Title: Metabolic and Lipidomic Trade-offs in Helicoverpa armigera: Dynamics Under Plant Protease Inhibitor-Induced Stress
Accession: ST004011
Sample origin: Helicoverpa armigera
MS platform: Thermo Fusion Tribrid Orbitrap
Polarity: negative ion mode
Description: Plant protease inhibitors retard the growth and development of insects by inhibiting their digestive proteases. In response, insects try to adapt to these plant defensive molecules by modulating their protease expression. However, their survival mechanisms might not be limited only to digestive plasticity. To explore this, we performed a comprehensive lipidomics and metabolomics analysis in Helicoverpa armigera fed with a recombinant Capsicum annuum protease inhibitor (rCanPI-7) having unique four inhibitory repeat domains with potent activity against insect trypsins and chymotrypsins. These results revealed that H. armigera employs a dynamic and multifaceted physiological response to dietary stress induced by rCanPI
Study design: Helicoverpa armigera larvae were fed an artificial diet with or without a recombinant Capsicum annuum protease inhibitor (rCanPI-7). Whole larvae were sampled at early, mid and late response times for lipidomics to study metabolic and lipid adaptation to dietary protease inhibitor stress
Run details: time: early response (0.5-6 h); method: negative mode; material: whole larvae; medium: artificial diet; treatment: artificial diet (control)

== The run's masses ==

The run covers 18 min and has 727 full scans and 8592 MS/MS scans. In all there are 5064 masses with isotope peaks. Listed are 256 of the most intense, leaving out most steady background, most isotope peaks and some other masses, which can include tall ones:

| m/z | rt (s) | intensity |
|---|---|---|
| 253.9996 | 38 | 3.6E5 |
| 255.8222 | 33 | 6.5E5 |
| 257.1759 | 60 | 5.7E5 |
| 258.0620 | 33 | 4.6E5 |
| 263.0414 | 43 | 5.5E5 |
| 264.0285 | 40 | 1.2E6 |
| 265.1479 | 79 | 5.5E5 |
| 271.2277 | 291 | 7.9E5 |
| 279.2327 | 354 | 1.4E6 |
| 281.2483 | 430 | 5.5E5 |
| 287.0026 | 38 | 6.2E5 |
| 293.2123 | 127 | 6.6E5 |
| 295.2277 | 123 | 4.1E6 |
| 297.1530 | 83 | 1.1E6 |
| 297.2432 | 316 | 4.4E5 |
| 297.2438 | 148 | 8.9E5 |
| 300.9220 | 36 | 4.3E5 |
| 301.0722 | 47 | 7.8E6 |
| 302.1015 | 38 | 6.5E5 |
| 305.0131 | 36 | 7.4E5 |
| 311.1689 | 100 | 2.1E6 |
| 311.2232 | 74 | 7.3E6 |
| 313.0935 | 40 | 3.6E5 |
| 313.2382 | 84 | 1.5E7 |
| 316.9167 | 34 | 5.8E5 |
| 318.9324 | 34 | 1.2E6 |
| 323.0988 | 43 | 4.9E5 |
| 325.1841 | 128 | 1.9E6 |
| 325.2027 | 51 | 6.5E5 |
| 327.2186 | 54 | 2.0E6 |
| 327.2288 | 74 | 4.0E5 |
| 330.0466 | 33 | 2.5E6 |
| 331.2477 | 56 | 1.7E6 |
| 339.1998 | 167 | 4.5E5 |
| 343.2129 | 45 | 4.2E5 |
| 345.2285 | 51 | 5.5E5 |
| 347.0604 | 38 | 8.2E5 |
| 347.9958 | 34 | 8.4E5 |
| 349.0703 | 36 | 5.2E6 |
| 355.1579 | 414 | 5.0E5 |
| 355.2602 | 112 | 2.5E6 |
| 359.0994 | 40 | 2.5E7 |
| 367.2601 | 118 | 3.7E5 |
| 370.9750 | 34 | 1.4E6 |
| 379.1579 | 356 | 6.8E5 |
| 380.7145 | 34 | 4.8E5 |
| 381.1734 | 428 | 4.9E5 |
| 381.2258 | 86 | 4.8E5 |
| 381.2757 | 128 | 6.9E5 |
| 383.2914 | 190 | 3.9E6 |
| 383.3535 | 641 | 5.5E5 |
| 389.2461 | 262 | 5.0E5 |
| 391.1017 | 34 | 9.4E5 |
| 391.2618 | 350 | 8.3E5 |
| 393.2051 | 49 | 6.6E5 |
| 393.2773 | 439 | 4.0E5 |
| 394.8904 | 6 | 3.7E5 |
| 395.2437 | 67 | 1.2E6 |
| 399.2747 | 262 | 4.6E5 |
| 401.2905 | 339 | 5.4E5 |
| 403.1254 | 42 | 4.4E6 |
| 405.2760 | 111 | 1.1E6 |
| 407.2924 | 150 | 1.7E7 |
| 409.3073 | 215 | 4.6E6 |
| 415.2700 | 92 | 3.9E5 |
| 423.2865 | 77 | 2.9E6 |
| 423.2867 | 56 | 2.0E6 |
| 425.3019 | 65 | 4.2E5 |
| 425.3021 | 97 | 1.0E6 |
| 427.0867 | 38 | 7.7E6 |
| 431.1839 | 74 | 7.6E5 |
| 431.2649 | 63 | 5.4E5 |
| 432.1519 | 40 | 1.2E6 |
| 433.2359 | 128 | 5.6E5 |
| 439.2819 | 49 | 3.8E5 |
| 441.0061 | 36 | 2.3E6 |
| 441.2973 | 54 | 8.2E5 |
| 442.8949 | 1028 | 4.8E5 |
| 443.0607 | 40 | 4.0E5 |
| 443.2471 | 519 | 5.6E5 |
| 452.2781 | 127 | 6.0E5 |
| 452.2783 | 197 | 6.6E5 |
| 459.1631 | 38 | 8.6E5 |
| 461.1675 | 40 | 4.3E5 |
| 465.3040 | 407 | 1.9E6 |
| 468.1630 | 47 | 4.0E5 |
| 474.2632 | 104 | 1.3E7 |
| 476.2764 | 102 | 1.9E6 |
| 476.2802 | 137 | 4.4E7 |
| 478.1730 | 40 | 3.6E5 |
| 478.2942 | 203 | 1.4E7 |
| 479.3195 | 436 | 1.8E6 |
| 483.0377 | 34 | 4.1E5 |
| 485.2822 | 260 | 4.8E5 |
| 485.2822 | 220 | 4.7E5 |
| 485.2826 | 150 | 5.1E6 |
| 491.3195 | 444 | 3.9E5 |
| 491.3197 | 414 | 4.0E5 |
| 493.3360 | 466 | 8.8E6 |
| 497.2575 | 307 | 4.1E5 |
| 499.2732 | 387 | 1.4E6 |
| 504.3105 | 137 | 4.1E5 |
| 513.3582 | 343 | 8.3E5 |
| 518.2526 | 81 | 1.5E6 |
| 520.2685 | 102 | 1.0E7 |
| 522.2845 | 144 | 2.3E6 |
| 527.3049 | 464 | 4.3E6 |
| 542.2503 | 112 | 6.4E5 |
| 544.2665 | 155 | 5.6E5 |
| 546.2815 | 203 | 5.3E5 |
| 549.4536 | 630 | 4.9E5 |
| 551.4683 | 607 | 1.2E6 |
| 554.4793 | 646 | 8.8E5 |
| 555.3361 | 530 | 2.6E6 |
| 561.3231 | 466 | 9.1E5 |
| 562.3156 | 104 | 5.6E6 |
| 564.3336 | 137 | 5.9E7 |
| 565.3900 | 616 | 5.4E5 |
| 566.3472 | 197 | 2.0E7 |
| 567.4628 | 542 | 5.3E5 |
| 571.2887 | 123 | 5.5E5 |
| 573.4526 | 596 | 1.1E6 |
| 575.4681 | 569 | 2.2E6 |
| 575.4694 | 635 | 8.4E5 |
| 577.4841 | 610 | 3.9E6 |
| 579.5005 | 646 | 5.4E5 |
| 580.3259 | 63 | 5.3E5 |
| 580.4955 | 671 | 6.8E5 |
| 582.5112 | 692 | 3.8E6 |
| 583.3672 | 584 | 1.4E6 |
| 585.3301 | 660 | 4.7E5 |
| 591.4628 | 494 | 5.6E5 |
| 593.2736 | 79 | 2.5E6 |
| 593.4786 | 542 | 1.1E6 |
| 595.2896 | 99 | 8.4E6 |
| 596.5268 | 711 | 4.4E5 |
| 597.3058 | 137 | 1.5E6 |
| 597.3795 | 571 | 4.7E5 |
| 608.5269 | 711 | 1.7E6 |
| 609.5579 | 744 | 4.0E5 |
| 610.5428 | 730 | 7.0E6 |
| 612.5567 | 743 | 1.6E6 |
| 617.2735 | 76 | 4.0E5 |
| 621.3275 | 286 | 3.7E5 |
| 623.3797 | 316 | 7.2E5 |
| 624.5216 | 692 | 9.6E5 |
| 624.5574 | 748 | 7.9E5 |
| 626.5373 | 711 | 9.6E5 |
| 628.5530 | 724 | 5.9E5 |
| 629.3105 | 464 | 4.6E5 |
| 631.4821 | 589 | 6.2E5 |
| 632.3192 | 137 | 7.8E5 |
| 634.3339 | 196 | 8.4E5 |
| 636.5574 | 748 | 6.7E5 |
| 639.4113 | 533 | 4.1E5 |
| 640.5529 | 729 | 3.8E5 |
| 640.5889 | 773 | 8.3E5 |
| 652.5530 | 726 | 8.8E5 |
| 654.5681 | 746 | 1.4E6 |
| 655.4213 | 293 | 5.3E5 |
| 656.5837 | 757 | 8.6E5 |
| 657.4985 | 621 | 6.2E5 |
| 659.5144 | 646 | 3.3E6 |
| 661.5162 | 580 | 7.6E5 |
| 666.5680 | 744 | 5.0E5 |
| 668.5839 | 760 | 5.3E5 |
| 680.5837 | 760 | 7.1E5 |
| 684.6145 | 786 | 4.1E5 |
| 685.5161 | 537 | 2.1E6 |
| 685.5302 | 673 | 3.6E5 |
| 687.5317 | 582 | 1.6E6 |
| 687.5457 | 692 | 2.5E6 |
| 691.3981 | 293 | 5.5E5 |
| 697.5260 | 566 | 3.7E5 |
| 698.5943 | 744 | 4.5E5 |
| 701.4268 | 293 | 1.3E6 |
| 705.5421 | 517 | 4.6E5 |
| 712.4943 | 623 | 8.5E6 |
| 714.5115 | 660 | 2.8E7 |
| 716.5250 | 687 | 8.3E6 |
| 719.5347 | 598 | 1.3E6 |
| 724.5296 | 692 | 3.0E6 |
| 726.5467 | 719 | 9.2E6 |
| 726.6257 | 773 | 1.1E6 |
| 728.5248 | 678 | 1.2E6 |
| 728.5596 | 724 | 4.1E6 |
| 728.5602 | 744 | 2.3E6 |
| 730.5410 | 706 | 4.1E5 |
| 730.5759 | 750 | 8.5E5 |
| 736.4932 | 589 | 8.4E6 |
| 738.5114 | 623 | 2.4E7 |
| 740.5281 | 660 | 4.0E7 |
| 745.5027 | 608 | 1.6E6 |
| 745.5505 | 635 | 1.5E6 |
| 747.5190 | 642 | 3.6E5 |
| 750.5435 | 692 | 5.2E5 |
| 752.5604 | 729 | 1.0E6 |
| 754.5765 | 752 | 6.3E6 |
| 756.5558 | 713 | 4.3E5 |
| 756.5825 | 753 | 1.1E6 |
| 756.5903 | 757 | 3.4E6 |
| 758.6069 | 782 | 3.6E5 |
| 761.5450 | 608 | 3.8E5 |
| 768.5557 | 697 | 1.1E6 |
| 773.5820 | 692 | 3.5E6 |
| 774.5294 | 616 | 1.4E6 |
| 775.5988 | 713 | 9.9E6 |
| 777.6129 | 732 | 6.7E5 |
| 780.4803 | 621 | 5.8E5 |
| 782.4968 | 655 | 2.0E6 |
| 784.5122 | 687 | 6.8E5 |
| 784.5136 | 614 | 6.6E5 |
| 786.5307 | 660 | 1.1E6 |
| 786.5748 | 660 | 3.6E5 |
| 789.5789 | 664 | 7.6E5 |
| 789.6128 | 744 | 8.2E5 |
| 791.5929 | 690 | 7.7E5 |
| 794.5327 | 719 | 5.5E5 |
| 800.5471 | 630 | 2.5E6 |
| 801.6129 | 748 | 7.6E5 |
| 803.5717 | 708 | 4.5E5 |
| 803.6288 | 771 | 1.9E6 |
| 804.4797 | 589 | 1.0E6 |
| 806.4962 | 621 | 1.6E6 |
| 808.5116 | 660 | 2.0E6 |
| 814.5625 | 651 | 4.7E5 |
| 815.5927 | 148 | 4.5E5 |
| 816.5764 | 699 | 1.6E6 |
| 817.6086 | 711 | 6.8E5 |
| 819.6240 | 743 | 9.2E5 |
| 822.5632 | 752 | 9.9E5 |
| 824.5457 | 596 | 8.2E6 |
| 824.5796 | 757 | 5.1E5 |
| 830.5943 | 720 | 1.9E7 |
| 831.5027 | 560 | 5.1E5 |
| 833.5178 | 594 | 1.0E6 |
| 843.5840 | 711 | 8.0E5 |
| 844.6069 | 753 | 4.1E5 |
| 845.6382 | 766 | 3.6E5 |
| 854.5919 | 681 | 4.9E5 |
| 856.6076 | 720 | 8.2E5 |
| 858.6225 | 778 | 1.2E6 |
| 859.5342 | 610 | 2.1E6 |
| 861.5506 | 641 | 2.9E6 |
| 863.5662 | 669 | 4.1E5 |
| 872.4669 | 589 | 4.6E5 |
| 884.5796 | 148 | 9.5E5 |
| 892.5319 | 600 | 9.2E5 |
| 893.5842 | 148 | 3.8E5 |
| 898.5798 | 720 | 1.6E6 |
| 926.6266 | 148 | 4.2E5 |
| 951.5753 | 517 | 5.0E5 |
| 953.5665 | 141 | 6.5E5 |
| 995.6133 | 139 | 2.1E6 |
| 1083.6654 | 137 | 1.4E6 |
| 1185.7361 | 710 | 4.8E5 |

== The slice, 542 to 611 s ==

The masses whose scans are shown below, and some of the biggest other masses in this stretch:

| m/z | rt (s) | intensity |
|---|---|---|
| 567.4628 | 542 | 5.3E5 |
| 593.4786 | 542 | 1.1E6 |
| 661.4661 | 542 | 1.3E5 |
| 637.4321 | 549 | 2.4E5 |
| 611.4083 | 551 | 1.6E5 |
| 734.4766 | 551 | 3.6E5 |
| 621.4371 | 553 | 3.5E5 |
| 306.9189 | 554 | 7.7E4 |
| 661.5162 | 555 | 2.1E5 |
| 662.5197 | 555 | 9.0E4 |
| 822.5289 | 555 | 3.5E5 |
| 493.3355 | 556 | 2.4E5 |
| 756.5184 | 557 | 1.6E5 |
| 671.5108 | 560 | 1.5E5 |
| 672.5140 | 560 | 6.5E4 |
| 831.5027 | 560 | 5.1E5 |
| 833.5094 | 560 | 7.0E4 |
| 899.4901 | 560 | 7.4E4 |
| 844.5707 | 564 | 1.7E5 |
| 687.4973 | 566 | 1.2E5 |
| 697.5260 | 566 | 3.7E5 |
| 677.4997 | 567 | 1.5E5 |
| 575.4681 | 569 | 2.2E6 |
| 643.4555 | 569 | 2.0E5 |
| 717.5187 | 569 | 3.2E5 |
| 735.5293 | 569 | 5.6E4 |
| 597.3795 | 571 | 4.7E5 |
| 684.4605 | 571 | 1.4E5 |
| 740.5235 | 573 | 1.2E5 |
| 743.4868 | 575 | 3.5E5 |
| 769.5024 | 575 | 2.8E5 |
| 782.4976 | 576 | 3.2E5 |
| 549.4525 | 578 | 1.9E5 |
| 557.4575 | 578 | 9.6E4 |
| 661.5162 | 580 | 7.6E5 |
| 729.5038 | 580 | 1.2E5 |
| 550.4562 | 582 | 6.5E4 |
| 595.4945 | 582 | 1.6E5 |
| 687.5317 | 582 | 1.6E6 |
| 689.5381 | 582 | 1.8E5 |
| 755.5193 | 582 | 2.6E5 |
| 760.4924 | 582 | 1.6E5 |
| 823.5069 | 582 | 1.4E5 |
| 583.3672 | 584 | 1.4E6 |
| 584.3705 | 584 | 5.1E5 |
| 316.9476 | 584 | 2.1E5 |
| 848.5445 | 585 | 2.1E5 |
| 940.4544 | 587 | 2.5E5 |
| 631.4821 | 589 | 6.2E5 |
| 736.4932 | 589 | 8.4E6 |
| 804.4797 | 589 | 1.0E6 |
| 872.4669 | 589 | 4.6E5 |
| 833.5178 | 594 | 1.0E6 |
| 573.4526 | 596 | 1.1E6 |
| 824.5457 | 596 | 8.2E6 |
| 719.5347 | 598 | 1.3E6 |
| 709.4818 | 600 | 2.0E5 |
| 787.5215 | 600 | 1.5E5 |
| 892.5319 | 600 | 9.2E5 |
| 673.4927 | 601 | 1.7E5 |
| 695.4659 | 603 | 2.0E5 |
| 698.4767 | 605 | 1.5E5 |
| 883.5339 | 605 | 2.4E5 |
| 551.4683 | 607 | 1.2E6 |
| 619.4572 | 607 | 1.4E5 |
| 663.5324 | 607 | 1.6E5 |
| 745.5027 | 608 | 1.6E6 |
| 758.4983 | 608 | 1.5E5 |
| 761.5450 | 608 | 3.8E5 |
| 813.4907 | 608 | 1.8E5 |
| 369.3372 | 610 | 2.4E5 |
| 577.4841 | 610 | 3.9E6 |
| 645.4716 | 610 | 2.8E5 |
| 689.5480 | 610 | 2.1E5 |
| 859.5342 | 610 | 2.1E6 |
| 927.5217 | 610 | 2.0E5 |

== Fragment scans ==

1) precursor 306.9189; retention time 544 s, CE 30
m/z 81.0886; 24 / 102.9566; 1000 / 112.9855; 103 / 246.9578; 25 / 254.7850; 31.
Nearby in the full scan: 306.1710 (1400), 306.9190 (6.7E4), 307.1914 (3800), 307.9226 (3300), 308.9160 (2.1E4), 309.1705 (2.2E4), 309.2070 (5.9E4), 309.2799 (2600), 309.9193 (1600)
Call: Reads as inorganic or metal-containing ion.

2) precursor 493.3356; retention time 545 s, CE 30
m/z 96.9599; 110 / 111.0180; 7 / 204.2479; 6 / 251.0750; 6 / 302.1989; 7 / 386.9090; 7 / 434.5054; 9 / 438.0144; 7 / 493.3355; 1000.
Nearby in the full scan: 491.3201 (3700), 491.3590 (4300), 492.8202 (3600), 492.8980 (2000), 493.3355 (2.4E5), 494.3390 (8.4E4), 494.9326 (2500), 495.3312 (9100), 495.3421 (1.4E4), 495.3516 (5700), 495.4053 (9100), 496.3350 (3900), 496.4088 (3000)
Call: Likely beta-Sitosteryl sulfate, CCC(CCC(C)C1CCC2C3CC=C4CC(OS(=O)(=O)O)CCC4(C)C3CCC12C)C(C)C or a close isomer (C29H50O4S, [M-H]-). Likely class: Steroids and steroid derivatives.
Fragment ions: 493.3355: precursor | 251.0750: C13H15O3S- | 96.9599: HO4S-
Structure candidates for C29H50O4S [M-H]-, most likely first: beta-Sitosteryl sulfate, CCC(CCC(C)C1CCC2C3CC=C4CC(OS(=O)(=O)O)CCC4(C)C3CCC12C)C(C)C: 0.28 | CCC(CCC(C)C1CCC2C3=CCC4CC(OS(=O)(=O)O)CCC4(C)C3CCC21C)C(C)C: 0.14 | CC(C)CCCC(C)C1CCC2(C)C3CC=C4CC(OS(=O)(=O)O)CCC4(C)C3(C)CCC12C: 0.09 | CCC(CCC(C)C1CCC2C3C=CC4CC(OS(=O)(=O)O)CCC4(C)C3CCC12C)C(C)C: 0.06 | something else: 0.43

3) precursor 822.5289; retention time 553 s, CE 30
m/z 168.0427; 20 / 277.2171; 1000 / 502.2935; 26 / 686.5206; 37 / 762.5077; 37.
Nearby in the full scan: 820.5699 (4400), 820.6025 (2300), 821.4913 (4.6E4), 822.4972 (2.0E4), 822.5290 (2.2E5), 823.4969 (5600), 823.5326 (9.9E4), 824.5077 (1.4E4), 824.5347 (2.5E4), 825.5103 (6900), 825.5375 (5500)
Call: [M+HCOO]- of PC 18:3_18:3, C44H76NO8P (rule-based lipid annotation).
Fragment ions: 277.2171: C18H29O2-

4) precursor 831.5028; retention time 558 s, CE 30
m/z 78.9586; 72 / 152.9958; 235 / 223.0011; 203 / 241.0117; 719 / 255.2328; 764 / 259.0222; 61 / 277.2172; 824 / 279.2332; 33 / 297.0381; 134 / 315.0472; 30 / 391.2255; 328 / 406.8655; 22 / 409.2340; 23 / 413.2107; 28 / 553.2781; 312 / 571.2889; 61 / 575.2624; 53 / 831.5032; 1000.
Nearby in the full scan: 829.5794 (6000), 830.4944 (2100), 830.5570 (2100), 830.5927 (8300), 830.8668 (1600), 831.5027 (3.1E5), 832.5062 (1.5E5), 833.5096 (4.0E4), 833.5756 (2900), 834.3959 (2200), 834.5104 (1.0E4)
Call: Fragments are those of a phosphatidylinositol. Mass fits PI 16:0_18:3, C43H77O13P, as [M-H]-.
Fragment ions: 831.5032: precursor | 575.2624: C27H44O11P- | 571.2889: C25H48O12P- | 553.2781: C25H46O11P- | 391.2255: C19H36O6P- | 297.0381: C9H14O9P- | 277.2172: C18H29O2- | 259.0222: C6H12O9P- | 255.2328: C16H31O2- | 241.0117: C6H10O8P- | 223.0011: C6H8O7P- | 152.9958: C3H6O5P- | 78.9586: O3P-

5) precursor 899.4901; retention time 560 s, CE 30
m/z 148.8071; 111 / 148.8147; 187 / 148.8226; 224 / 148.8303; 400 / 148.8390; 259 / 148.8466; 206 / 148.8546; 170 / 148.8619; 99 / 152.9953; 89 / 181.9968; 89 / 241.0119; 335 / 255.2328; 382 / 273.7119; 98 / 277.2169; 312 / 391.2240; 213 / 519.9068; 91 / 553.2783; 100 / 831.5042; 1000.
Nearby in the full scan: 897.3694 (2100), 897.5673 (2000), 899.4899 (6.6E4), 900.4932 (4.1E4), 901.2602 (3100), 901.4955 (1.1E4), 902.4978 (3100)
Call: Elutes with scan 4, and together they fit one molecule, C43H77O13P, as [M-H]- there and [M-H+HCOONa]- here. Probably PI 34:3, C43H77O13P, as [M-H+HCOONa]-. This ion alone may not settle the call.
Fragment ions: 277.2169: C18H29O2- | 255.2328: C16H31O2-

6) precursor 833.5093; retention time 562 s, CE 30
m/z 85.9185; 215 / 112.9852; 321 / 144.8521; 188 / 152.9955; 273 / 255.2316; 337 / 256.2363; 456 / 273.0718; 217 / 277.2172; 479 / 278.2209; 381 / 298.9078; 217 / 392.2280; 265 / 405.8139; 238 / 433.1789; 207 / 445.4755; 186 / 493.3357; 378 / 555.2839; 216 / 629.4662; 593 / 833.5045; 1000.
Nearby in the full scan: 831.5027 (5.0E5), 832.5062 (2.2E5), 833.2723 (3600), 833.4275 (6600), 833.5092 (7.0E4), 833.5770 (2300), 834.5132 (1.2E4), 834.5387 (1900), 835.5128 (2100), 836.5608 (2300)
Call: The ion is C43H76O13P-. The selected precursor is its M+2 isotope peak.

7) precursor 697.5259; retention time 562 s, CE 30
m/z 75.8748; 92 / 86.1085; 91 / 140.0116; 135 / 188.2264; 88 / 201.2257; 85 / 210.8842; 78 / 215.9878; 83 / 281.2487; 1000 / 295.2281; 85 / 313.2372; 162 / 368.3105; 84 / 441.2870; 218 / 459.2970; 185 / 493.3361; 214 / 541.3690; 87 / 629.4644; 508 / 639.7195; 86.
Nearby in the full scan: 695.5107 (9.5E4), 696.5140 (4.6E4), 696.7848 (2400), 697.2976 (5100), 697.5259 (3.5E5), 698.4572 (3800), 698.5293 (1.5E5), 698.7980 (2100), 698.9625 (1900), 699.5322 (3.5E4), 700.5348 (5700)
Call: Formula only (level 4): ion C40H73O9-; adduct uncertain.
Fragment ions: 629.4644: C35H65O9- (loss of C5H8) | 493.3361: C25H49O9- | 459.2970: C24H43O8- | 441.2870: C24H41O7- | 313.2372: C18H33O4- | 295.2281: C18H31O3- | 281.2487: C18H33O2- | 140.0116: C6H4O4-•

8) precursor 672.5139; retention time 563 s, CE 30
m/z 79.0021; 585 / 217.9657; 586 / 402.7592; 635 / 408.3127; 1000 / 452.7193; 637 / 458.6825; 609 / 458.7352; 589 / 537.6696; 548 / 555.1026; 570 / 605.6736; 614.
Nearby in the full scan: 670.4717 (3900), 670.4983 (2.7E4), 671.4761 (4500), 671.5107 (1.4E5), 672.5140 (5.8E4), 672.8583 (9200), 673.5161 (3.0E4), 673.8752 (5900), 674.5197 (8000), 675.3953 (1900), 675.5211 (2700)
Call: Reads as inorganic or metal-containing ion.

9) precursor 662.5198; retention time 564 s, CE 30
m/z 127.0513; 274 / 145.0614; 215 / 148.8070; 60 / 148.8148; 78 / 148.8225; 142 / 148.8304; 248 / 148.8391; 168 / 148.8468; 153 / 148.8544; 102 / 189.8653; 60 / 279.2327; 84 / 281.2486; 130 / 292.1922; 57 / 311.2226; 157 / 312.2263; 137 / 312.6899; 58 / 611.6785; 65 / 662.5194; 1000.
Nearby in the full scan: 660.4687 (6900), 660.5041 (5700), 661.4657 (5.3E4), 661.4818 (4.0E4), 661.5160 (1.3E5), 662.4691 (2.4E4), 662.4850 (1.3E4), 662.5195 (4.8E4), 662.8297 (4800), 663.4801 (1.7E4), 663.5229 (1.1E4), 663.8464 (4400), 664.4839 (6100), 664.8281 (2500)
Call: Ion formula probably C39H69N2O6-. The selected precursor is its M+1 isotope peak.

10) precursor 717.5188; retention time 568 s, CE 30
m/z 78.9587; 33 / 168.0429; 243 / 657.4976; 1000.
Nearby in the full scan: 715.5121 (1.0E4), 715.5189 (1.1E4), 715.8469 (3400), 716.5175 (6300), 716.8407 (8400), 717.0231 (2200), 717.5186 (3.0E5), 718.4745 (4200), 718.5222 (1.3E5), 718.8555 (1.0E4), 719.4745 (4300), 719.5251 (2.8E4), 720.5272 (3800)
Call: The ion is C38H74N2O8P-. Likely class: Sphingolipids.
Fragment ions: 657.4976: C36H70N2O6P- (loss of C2H4O2) | 168.0429: C4H11NO4P-

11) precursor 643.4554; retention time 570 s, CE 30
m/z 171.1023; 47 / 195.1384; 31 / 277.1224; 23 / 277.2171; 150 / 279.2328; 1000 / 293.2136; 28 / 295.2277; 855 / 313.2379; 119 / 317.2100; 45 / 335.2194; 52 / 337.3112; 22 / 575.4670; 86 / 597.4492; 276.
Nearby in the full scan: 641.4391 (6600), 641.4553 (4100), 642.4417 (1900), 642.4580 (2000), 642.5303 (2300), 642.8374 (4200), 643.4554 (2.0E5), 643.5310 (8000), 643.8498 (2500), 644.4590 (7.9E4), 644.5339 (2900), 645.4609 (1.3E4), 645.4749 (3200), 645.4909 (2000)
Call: The ion is C37H64NaO7-. Likely class: Fatty Acyls. This ion alone may not settle the call.
Fragment ions: 597.4492: C36H62NaO5- (loss of CH2O2) | 335.2194: C18H32NaO4- | 317.2100: C18H30NaO3- | 313.2379: C18H33O4- | 295.2277: C18H31O3- | 279.2328: C18H31O2- | 277.2171: C18H29O2- | 171.1023: C9H15O3-

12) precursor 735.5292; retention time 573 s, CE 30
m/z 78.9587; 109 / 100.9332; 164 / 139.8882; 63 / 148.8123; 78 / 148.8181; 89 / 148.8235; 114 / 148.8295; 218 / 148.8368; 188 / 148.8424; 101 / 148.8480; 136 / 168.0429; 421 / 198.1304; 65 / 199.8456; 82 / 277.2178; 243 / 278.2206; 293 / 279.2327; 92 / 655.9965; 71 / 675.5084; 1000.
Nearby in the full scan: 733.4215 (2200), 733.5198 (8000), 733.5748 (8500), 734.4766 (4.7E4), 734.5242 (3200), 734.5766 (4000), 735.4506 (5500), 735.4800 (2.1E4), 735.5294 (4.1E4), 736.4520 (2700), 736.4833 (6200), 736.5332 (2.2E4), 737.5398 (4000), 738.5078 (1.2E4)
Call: C38H76N2O9P-; most likely C37H75N2O7P as [M+HCOO]-. No structure assigned.
Fragment ions: 675.5084: C36H72N2O7P- (loss of C2H4O2) | 279.2327: C18H31O2- | 277.2178: C18H29O2- | 168.0429: C4H11NO4P- | 78.9587: O3P-

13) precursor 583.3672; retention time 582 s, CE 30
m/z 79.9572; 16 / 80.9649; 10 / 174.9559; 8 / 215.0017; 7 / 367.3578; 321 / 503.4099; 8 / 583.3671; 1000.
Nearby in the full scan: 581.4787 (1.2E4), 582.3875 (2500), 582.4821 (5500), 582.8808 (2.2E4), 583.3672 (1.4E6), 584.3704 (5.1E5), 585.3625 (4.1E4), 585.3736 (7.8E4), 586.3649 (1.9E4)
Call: C32H55O7S-; most likely C32H56O7S as [M-H]-. No structure assigned.
Fragment ions: 583.3671: precursor | 367.3578: C24H47O2-
Structure candidates for C32H56O7S [M-H]-, most likely first: CCCCCCCCCCCCCCCCCCCCCCCC(=O)OCCc1ccc(O)c(OS(=O)(=O)O)c1 (in silico): 0.11 | CCCCCCCCCCCCCCCCCCCCCCCC(=O)OCCc1ccc(OS(=O)(=O)O)c(O)c1 (in silico): 0.03 | something else: 0.86

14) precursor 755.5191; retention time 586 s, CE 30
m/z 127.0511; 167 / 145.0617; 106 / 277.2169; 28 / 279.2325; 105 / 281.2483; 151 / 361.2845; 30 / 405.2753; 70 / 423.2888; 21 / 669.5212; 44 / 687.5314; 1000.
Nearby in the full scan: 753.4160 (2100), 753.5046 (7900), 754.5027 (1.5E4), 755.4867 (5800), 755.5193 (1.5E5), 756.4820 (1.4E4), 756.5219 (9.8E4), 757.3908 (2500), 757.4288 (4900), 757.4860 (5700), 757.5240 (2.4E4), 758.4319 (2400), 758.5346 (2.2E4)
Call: C42H72N2NaO8-; most likely C41H72N2O6 as [M-H+HCOONa]-. No structure assigned. This ion alone may not settle the call.
Fragment ions: 281.2483: C18H33O2- | 279.2325: C18H31O2- | 145.0617: C5H9N2O3- | 127.0511: C5H7N2O2-

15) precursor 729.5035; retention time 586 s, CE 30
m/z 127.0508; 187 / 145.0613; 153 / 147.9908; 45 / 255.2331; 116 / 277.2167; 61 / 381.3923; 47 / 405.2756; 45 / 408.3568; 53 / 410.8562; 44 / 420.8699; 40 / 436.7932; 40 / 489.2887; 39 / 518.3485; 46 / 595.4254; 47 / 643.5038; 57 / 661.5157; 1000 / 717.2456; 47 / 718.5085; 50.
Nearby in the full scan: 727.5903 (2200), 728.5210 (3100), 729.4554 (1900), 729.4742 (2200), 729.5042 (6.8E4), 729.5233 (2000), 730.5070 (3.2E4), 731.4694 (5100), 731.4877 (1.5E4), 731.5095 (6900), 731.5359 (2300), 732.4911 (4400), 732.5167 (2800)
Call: Ion formula probably C40H70N2NaO8-. This ion alone may not settle the call.
Fragment ions: 643.5038: C37H68N2NaO5- (loss of C3H2O3) | 277.2167: C18H29O2- | 255.2331: C16H31O2- | 145.0613: C5H9N2O3- | 127.0508: C5H7N2O2-

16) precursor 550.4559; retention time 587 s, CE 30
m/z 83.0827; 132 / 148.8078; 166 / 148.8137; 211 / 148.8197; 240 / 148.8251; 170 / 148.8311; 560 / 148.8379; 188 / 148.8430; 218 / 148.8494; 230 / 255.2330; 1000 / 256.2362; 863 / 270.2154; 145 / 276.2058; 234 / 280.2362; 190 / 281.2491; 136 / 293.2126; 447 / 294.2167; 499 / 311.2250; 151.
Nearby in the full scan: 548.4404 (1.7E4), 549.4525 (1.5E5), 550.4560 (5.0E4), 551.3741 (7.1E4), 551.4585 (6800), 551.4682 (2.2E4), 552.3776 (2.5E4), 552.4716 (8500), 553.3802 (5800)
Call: The ion is C34H61O5-. The selected precursor is its M+1 isotope peak.

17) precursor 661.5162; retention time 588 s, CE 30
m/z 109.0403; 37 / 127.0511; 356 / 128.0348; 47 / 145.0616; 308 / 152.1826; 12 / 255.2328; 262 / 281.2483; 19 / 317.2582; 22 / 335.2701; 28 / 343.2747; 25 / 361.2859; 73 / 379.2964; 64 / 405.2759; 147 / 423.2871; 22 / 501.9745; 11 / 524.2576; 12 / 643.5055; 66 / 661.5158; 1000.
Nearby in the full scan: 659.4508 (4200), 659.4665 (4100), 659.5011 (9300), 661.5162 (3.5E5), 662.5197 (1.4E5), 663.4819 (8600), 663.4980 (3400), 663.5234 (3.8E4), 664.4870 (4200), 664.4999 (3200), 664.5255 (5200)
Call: Ion formula probably C39H69N2O6-.
Fragment ions: 661.5158: precursor | 643.5055: C39H67N2O5- (loss of H2O) | 423.2871: C23H39N2O5- | 405.2759: C23H37N2O4- | 379.2964: C22H39N2O3- | 361.2859: C22H37N2O2- | 343.2747: C22H35N2O- | 335.2701: C20H35N2O2- | 317.2582: C20H33N2O- | 281.2483: C18H33O2- | 255.2328: C16H31O2- | 145.0616: C5H9N2O3- | 128.0348: C5H6NO3- | 127.0511: C5H7N2O2- | 109.0403: C5H5N2O-

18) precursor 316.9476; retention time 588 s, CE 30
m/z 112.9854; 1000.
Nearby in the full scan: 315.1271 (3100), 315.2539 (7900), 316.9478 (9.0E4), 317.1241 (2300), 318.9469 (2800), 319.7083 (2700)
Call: Reads as inorganic or metal-containing ion.

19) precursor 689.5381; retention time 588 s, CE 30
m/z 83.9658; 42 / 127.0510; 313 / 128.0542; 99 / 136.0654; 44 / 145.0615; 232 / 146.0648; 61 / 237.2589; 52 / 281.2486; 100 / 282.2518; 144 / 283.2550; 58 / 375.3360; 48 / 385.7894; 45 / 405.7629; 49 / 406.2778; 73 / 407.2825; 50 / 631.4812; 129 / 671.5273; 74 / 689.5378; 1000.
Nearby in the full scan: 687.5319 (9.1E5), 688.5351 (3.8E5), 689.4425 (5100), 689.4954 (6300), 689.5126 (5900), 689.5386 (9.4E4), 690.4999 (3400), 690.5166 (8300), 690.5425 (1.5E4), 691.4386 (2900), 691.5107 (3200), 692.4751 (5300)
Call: Ion formula probably C41H71N2O6-. The selected precursor is its M+2 isotope peak.

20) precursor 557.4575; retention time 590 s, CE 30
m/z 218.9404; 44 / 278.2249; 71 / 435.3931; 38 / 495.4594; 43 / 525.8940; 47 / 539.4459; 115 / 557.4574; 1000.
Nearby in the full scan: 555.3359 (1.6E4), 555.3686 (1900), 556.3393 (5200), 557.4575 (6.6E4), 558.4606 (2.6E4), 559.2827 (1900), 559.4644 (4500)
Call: Ion formula probably C36H61O4-. A better scan would help confirm this.
Fragment ions: 557.4574: precursor | 539.4459: C36H59O3- (loss of H2O) | 278.2249: C18H30O2-•

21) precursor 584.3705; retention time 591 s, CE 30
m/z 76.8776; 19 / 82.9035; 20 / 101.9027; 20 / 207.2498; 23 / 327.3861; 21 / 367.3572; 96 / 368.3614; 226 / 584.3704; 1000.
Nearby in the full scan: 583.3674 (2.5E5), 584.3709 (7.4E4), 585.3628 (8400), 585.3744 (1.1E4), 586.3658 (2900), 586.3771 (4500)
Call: Ion formula probably C32H55O7S-. The selected precursor is its M+1 isotope peak.

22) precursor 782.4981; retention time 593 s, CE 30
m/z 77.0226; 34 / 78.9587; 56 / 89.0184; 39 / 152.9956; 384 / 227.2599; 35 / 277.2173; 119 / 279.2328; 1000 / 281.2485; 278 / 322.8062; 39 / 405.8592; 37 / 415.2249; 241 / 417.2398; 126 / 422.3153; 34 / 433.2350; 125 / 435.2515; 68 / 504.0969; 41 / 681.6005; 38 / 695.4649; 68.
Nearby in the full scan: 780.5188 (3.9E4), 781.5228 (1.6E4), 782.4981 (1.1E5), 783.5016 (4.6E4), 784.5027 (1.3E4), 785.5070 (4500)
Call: Fragments are those of a phosphatidylserine. Mass fits PS 18:2_18:2, C42H74NO10P, as [M-H]-.
Fragment ions: 695.4649: C39H68O8P- (loss of C3H5NO2) | 435.2515: C21H40O7P- | 433.2350: C21H38O7P- | 417.2398: C21H38O6P- | 415.2249: C21H36O6P- | 281.2485: C18H33O2- | 279.2328: C18H31O2- | 277.2173: C18H29O2- | 152.9956: C3H6O5P- | 78.9587: O3P-

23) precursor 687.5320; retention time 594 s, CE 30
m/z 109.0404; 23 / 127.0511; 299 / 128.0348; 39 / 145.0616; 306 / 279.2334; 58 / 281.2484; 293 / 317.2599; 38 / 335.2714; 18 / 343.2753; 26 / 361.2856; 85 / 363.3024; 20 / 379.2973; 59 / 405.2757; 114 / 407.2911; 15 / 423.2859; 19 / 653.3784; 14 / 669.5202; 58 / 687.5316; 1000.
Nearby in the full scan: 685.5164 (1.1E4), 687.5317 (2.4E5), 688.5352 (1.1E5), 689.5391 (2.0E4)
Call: Appears at about the same time as scan 14, and together they fit one molecule, C41H72N2O6, as [M-H+HCOONa]- there and [M-H]- here. So this ion is probably C41H71N2O6-.
Fragment ions: 687.5316: precursor | 669.5202: C41H69N2O5- (loss of H2O) | 423.2859: C23H39N2O5- | 407.2911: C23H39N2O4- | 405.2757: C23H37N2O4- | 379.2973: C22H39N2O3- | 363.3024: C22H39N2O2- | 361.2856: C22H37N2O2- | 343.2753: C22H35N2O- | 335.2714: C20H35N2O2- | 317.2599: C20H33N2O- | 281.2484: C18H33O2- | 279.2334: C18H31O2- | 145.0616: C5H9N2O3- | 128.0348: C5H6NO3- | 127.0511: C5H7N2O2- | 109.0404: C5H5N2O-

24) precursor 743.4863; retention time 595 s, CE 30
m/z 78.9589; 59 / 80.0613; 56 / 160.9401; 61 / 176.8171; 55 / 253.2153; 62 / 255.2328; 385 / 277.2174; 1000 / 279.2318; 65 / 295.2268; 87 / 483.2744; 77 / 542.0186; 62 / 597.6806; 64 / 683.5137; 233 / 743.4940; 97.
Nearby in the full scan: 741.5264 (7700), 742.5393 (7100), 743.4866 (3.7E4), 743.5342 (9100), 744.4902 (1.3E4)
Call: C40H72O10P-; most likely C40H73O10P as [M-H]-. No structure assigned.
Fragment ions: 743.4940: precursor | 483.2744: C22H44O9P- | 295.2268: C18H31O3- | 279.2318: C18H31O2- | 277.2174: C18H29O2- | 255.2328: C16H31O2- | 78.9589: O3P-

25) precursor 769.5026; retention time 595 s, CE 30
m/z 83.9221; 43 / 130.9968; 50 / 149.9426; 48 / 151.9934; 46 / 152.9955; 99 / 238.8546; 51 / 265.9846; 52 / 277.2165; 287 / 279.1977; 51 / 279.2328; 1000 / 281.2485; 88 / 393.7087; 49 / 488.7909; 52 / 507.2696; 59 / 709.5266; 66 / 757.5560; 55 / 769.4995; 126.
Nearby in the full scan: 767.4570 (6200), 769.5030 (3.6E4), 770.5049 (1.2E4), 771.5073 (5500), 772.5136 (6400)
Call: Fragments are those of a phosphatidylglycerol (or its isomer BMP). Mass fits PG 18:2_18:2, C42H75O10P, as [M-H]-.
Fragment ions: 769.4995: precursor | 281.2485: C18H33O2- | 279.2328: C18H31O2- | 279.1977: C17H27O3- | 277.2165: C18H29O2- | 152.9955: C3H6O5P-

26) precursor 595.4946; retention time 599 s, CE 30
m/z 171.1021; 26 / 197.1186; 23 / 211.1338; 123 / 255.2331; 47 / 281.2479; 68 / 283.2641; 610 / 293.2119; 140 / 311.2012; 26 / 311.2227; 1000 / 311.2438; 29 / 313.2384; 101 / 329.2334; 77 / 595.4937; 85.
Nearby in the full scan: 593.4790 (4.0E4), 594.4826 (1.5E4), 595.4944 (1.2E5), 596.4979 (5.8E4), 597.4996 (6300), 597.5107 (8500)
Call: The ion is C36H67O6-. Likely class: Fatty Acyls.
Fragment ions: 595.4937: precursor | 329.2334: C18H33O5- | 313.2384: C18H33O4- | 311.2227: C18H31O4- | 293.2119: C18H29O3- | 283.2641: C18H35O2- | 281.2479: C18H33O2- | 255.2331: C16H31O2- | 211.1338: C12H19O3-

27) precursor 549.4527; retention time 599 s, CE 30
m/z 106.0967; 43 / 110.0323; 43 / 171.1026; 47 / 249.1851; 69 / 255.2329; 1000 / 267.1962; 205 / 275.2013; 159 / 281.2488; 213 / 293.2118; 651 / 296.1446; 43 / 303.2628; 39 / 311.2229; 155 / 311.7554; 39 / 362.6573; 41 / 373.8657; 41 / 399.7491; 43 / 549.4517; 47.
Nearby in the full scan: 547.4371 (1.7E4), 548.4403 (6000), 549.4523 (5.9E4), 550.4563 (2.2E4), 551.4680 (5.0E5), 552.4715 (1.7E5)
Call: The ion is C34H61O5-.
Fragment ions: 549.4517: precursor | 311.2229: C18H31O4- | 293.2118: C18H29O3- | 281.2488: C18H33O2- | 275.2013: C18H27O2- | 267.1962: C16H27O3- | 255.2329: C16H31O2- | 249.1851: C16H25O2- | 171.1026: C9H15O3-

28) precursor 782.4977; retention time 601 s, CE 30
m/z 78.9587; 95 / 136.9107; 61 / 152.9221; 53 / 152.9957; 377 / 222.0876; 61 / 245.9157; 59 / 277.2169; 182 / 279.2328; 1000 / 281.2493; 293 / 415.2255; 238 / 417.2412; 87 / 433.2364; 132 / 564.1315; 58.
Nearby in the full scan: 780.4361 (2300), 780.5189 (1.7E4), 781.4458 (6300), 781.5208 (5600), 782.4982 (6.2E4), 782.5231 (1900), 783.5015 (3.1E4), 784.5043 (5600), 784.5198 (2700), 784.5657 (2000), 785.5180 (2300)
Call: The ion is C42H73NO10P-. Likely class: Glycerophospholipids.
Fragment ions: 433.2364: C21H38O7P- | 415.2255: C21H36O6P- | 281.2493: C18H33O2- | 279.2328: C18H31O2- | 277.2169: C18H29O2- | 152.9957: C3H6O5P- | 78.9587: O3P-

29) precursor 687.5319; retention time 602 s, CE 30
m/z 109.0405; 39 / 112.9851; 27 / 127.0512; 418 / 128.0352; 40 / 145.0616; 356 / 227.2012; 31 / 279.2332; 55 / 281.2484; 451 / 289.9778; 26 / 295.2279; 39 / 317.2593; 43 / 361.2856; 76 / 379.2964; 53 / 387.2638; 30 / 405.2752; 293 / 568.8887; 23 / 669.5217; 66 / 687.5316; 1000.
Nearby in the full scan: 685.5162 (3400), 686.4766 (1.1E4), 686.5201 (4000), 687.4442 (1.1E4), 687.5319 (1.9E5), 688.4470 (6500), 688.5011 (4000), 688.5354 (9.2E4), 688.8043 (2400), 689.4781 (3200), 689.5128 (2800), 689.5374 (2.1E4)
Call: This mass peaks at the same time as that of scan 14, and together they fit one molecule, C41H72N2O6, as [M-H+HCOONa]- there and [M-H]- here. So this ion is probably C41H71N2O6-.
Fragment ions: 687.5316: precursor | 669.5217: C41H69N2O5- (loss of H2O) | 405.2752: C23H37N2O4- | 387.2638: C23H35N2O3- | 379.2964: C22H39N2O3- | 361.2856: C22H37N2O2- | 317.2593: C20H33N2O- | 295.2279: C18H31O3- | 281.2484: C18H33O2- | 279.2332: C18H31O2- | 227.2012: C14H27O2- | 145.0616: C5H9N2O3- | 128.0352: C5H6NO3- | 127.0512: C5H7N2O2- | 109.0405: C5H5N2O-

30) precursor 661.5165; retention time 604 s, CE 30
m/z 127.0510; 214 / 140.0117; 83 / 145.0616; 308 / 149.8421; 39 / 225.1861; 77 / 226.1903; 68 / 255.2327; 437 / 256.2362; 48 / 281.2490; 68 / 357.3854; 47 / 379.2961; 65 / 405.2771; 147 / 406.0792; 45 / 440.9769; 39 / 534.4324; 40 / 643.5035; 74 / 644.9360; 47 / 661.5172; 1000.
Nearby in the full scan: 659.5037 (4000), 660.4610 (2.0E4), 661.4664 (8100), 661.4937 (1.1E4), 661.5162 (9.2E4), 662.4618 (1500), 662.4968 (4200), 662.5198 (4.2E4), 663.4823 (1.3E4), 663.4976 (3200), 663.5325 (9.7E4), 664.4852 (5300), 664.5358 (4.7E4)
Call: Ion formula probably C39H69N2O6-.
Fragment ions: 661.5172: precursor | 643.5035: C39H67N2O5- (loss of H2O) | 534.4324: C36H56NO2- | 405.2771: C23H37N2O4- | 379.2961: C22H39N2O3- | 357.3854: C22H49N2O- | 281.2490: C18H33O2- | 255.2327: C16H31O2- | 225.1861: C14H25O2- | 145.0616: C5H9N2O3- | 140.0117: C6H4O4-• | 127.0510: C5H7N2O2-

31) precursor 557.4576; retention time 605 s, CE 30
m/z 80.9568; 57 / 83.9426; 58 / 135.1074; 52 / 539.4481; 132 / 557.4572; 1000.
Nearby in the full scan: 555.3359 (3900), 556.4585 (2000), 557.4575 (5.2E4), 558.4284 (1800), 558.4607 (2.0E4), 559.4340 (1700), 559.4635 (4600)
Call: Ion formula probably C36H61O4-.

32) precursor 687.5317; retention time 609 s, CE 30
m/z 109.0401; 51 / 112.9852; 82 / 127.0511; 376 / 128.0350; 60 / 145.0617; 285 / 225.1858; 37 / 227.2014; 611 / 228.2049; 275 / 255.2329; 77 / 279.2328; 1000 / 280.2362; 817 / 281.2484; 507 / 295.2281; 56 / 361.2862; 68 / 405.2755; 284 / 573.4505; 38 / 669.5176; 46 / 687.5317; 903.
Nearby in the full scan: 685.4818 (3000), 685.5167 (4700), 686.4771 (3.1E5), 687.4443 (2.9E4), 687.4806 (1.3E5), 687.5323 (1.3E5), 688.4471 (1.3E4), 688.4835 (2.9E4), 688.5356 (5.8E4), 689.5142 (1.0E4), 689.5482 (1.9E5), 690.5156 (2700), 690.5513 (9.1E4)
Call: This mass peaks at the same time as that of scan 14, and the two masses fit one molecule, C41H72N2O6, as [M-H+HCOONa]- there and [M-H]- here. That would make the ion C41H71N2O6-.
Fragment ions: 687.5317: precursor | 669.5176: C41H69N2O5- (loss of H2O) | 405.2755: C23H37N2O4- | 361.2862: C22H37N2O2- | 295.2281: C18H31O3- | 281.2484: C18H33O2- | 279.2328: C18H31O2- | 255.2329: C16H31O2- | 227.2014: C14H27O2- | 145.0617: C5H9N2O3- | 128.0350: C5H6NO3- | 127.0511: C5H7N2O2- | 109.0401: C5H5N2O-

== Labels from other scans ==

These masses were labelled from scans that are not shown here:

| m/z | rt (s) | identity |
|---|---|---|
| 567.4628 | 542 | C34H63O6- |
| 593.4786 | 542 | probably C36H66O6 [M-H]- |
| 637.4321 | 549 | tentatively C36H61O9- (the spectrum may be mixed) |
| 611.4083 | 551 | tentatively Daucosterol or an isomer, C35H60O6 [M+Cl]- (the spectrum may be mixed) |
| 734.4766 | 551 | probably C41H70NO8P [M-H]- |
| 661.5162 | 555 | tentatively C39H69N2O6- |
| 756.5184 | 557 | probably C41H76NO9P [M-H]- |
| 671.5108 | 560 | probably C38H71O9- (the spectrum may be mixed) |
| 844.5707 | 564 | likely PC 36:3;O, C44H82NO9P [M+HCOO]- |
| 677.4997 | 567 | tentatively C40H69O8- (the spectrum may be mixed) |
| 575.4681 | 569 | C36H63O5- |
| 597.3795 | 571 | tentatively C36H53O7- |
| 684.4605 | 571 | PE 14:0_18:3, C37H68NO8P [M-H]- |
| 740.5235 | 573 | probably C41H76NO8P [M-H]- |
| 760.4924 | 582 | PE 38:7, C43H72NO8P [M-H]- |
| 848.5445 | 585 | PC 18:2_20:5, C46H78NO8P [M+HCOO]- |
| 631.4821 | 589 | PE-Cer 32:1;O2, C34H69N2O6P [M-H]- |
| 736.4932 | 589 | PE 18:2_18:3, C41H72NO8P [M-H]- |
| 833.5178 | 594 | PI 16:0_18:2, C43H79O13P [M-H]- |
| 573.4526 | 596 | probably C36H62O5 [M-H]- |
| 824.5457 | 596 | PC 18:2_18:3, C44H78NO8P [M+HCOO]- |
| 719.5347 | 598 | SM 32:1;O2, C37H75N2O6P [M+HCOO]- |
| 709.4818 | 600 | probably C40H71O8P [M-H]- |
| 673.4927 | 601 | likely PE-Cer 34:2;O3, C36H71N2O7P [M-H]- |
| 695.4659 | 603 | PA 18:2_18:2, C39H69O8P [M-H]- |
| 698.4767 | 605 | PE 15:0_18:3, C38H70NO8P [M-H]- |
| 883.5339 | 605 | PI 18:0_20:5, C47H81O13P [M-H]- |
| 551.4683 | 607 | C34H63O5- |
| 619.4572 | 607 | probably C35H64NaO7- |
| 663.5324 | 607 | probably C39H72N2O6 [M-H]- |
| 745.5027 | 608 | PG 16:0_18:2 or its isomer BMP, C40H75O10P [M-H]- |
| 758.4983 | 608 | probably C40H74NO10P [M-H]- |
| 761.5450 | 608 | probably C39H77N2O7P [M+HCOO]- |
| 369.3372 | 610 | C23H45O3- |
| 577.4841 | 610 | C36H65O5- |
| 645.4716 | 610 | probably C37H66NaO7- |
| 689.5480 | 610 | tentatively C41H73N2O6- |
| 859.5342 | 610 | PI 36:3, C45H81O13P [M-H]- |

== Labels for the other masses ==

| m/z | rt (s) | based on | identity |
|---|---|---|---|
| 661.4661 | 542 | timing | probably [M-H+HCOONa]- of the molecule that gives 593.4786 (C36H66O6) |
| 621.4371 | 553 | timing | probably [M+HCOO]- of the molecule that gives 611.4083 (tentatively Daucosterol or an isomer) |
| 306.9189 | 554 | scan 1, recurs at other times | probably an inorganic or metal-containing ion (perhaps background, or a peak's tail) |
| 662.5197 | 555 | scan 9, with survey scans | probably an isotope peak of 661.5162 |
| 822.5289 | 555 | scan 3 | PC 18:3_18:3, C44H76NO8P [M+HCOO]- |
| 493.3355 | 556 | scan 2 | likely beta-Sitosteryl sulfate or an isomer, C29H50O4S [M-H]- |
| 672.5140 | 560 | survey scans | probably an isotope peak of 671.5108 |
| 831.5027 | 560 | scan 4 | PI 16:0_18:3, C43H77O13P [M-H]- |
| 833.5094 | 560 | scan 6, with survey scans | probably an isotope peak of 831.5027 |
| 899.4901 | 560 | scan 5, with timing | probably [M-H+HCOONa]- of the molecule that gives 831.5027 (PI 16:0_18:3) |
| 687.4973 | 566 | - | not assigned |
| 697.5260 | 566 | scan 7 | C40H73O9- |
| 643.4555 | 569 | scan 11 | probably C37H64NaO7- |
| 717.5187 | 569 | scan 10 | C38H74N2O8P- |
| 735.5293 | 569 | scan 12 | probably C37H75N2O7P [M+HCOO]- |
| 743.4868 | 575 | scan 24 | probably C40H73O10P [M-H]- |
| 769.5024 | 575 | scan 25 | PG 18:2_18:2 or its isomer BMP, C42H75O10P [M-H]- |
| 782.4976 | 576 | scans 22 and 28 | PS 18:2_18:2, C42H74NO10P [M-H]- |
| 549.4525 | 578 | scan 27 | C34H61O5- |
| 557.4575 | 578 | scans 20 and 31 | tentatively C36H61O4- |
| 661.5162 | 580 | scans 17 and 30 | tentatively C39H69N2O6- |
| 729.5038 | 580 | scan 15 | tentatively C40H70N2NaO8- |
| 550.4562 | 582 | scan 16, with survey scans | probably an isotope peak of 549.4525 |
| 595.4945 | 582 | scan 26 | C36H67O6- |
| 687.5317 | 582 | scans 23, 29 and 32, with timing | probably [M-H]- of the molecule that gives 755.5193 (C41H72N2O6) |
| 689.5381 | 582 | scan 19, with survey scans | probably an isotope peak of 687.5317 |
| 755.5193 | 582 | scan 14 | probably C41H72N2O6 [M-H+HCOONa]- |
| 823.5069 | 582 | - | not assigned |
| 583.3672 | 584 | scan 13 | probably C32H56O7S [M-H]- |
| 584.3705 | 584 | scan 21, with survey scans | probably an isotope peak of 583.3672 |
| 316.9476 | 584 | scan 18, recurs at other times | probably an inorganic or metal-containing ion (perhaps background, or a peak's tail) |
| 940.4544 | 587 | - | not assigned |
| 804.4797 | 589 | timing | probably [M-H+HCOONa]- of the molecule that gives 736.4932 (PE 18:2_18:3) |
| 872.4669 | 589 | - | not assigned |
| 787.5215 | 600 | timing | probably [M+HCOO+HCOONa]- of the molecule that gives 719.5347 (SM 32:1;O2) |
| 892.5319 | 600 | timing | probably [M+HCOO+HCOONa]- of the molecule that gives 824.5457 (PC 18:2_18:3) |
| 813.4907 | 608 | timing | probably [M-H+HCOONa]- of the molecule that gives 745.5027 (PG 16:0_18:2 or its isomer BMP) |
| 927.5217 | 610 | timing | probably [M-H+HCOONa]- of the molecule that gives 859.5342 (PI 36:3) |

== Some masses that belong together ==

- At 542 s, 2 masses probably come from one molecule, C36H66O6: 593.4786 [M-H]- and 661.4661 [M-H+HCOONa]-.
- At 551 s, 2 masses probably come from one molecule, tentatively Daucosterol or an isomer (C35H60O6): 611.4083 [M+Cl]- and 621.4371 [M+HCOO]-.
- At 560 s, 2 masses probably come from one molecule, PI 16:0_18:3 (C43H77O13P): 831.5027 [M-H]- and 899.4901 [M-H+HCOONa]-.
- At 582 s, 2 masses probably come from one molecule, C41H72N2O6: 755.5193 [M-H+HCOONa]- and 687.5317 [M-H]-.
- At 589 s, 2 masses probably come from one molecule, PE 18:2_18:3 (C41H72NO8P): 736.4932 [M-H]- and 804.4797 [M-H+HCOONa]-.
- At 596 s, 2 masses probably come from one molecule, PC 18:2_18:3 (C44H78NO8P): 824.5457 [M+HCOO]- and 892.5319 [M+HCOO+HCOONa]-.
- At 598 s, 2 masses probably come from one molecule, SM 32:1;O2 (C37H75N2O6P): 719.5347 [M+HCOO]- and 787.5215 [M+HCOO+HCOONa]-.
- At 608 s, 2 masses probably come from one molecule, PG 16:0_18:2 or its isomer BMP (C40H75O10P): 745.5027 [M-H]- and 813.4907 [M-H+HCOONa]-.
- At 610 s, 2 masses probably come from one molecule, PI 36:3 (C45H81O13P): 859.5342 [M-H]- and 927.5217 [M-H+HCOONa]-.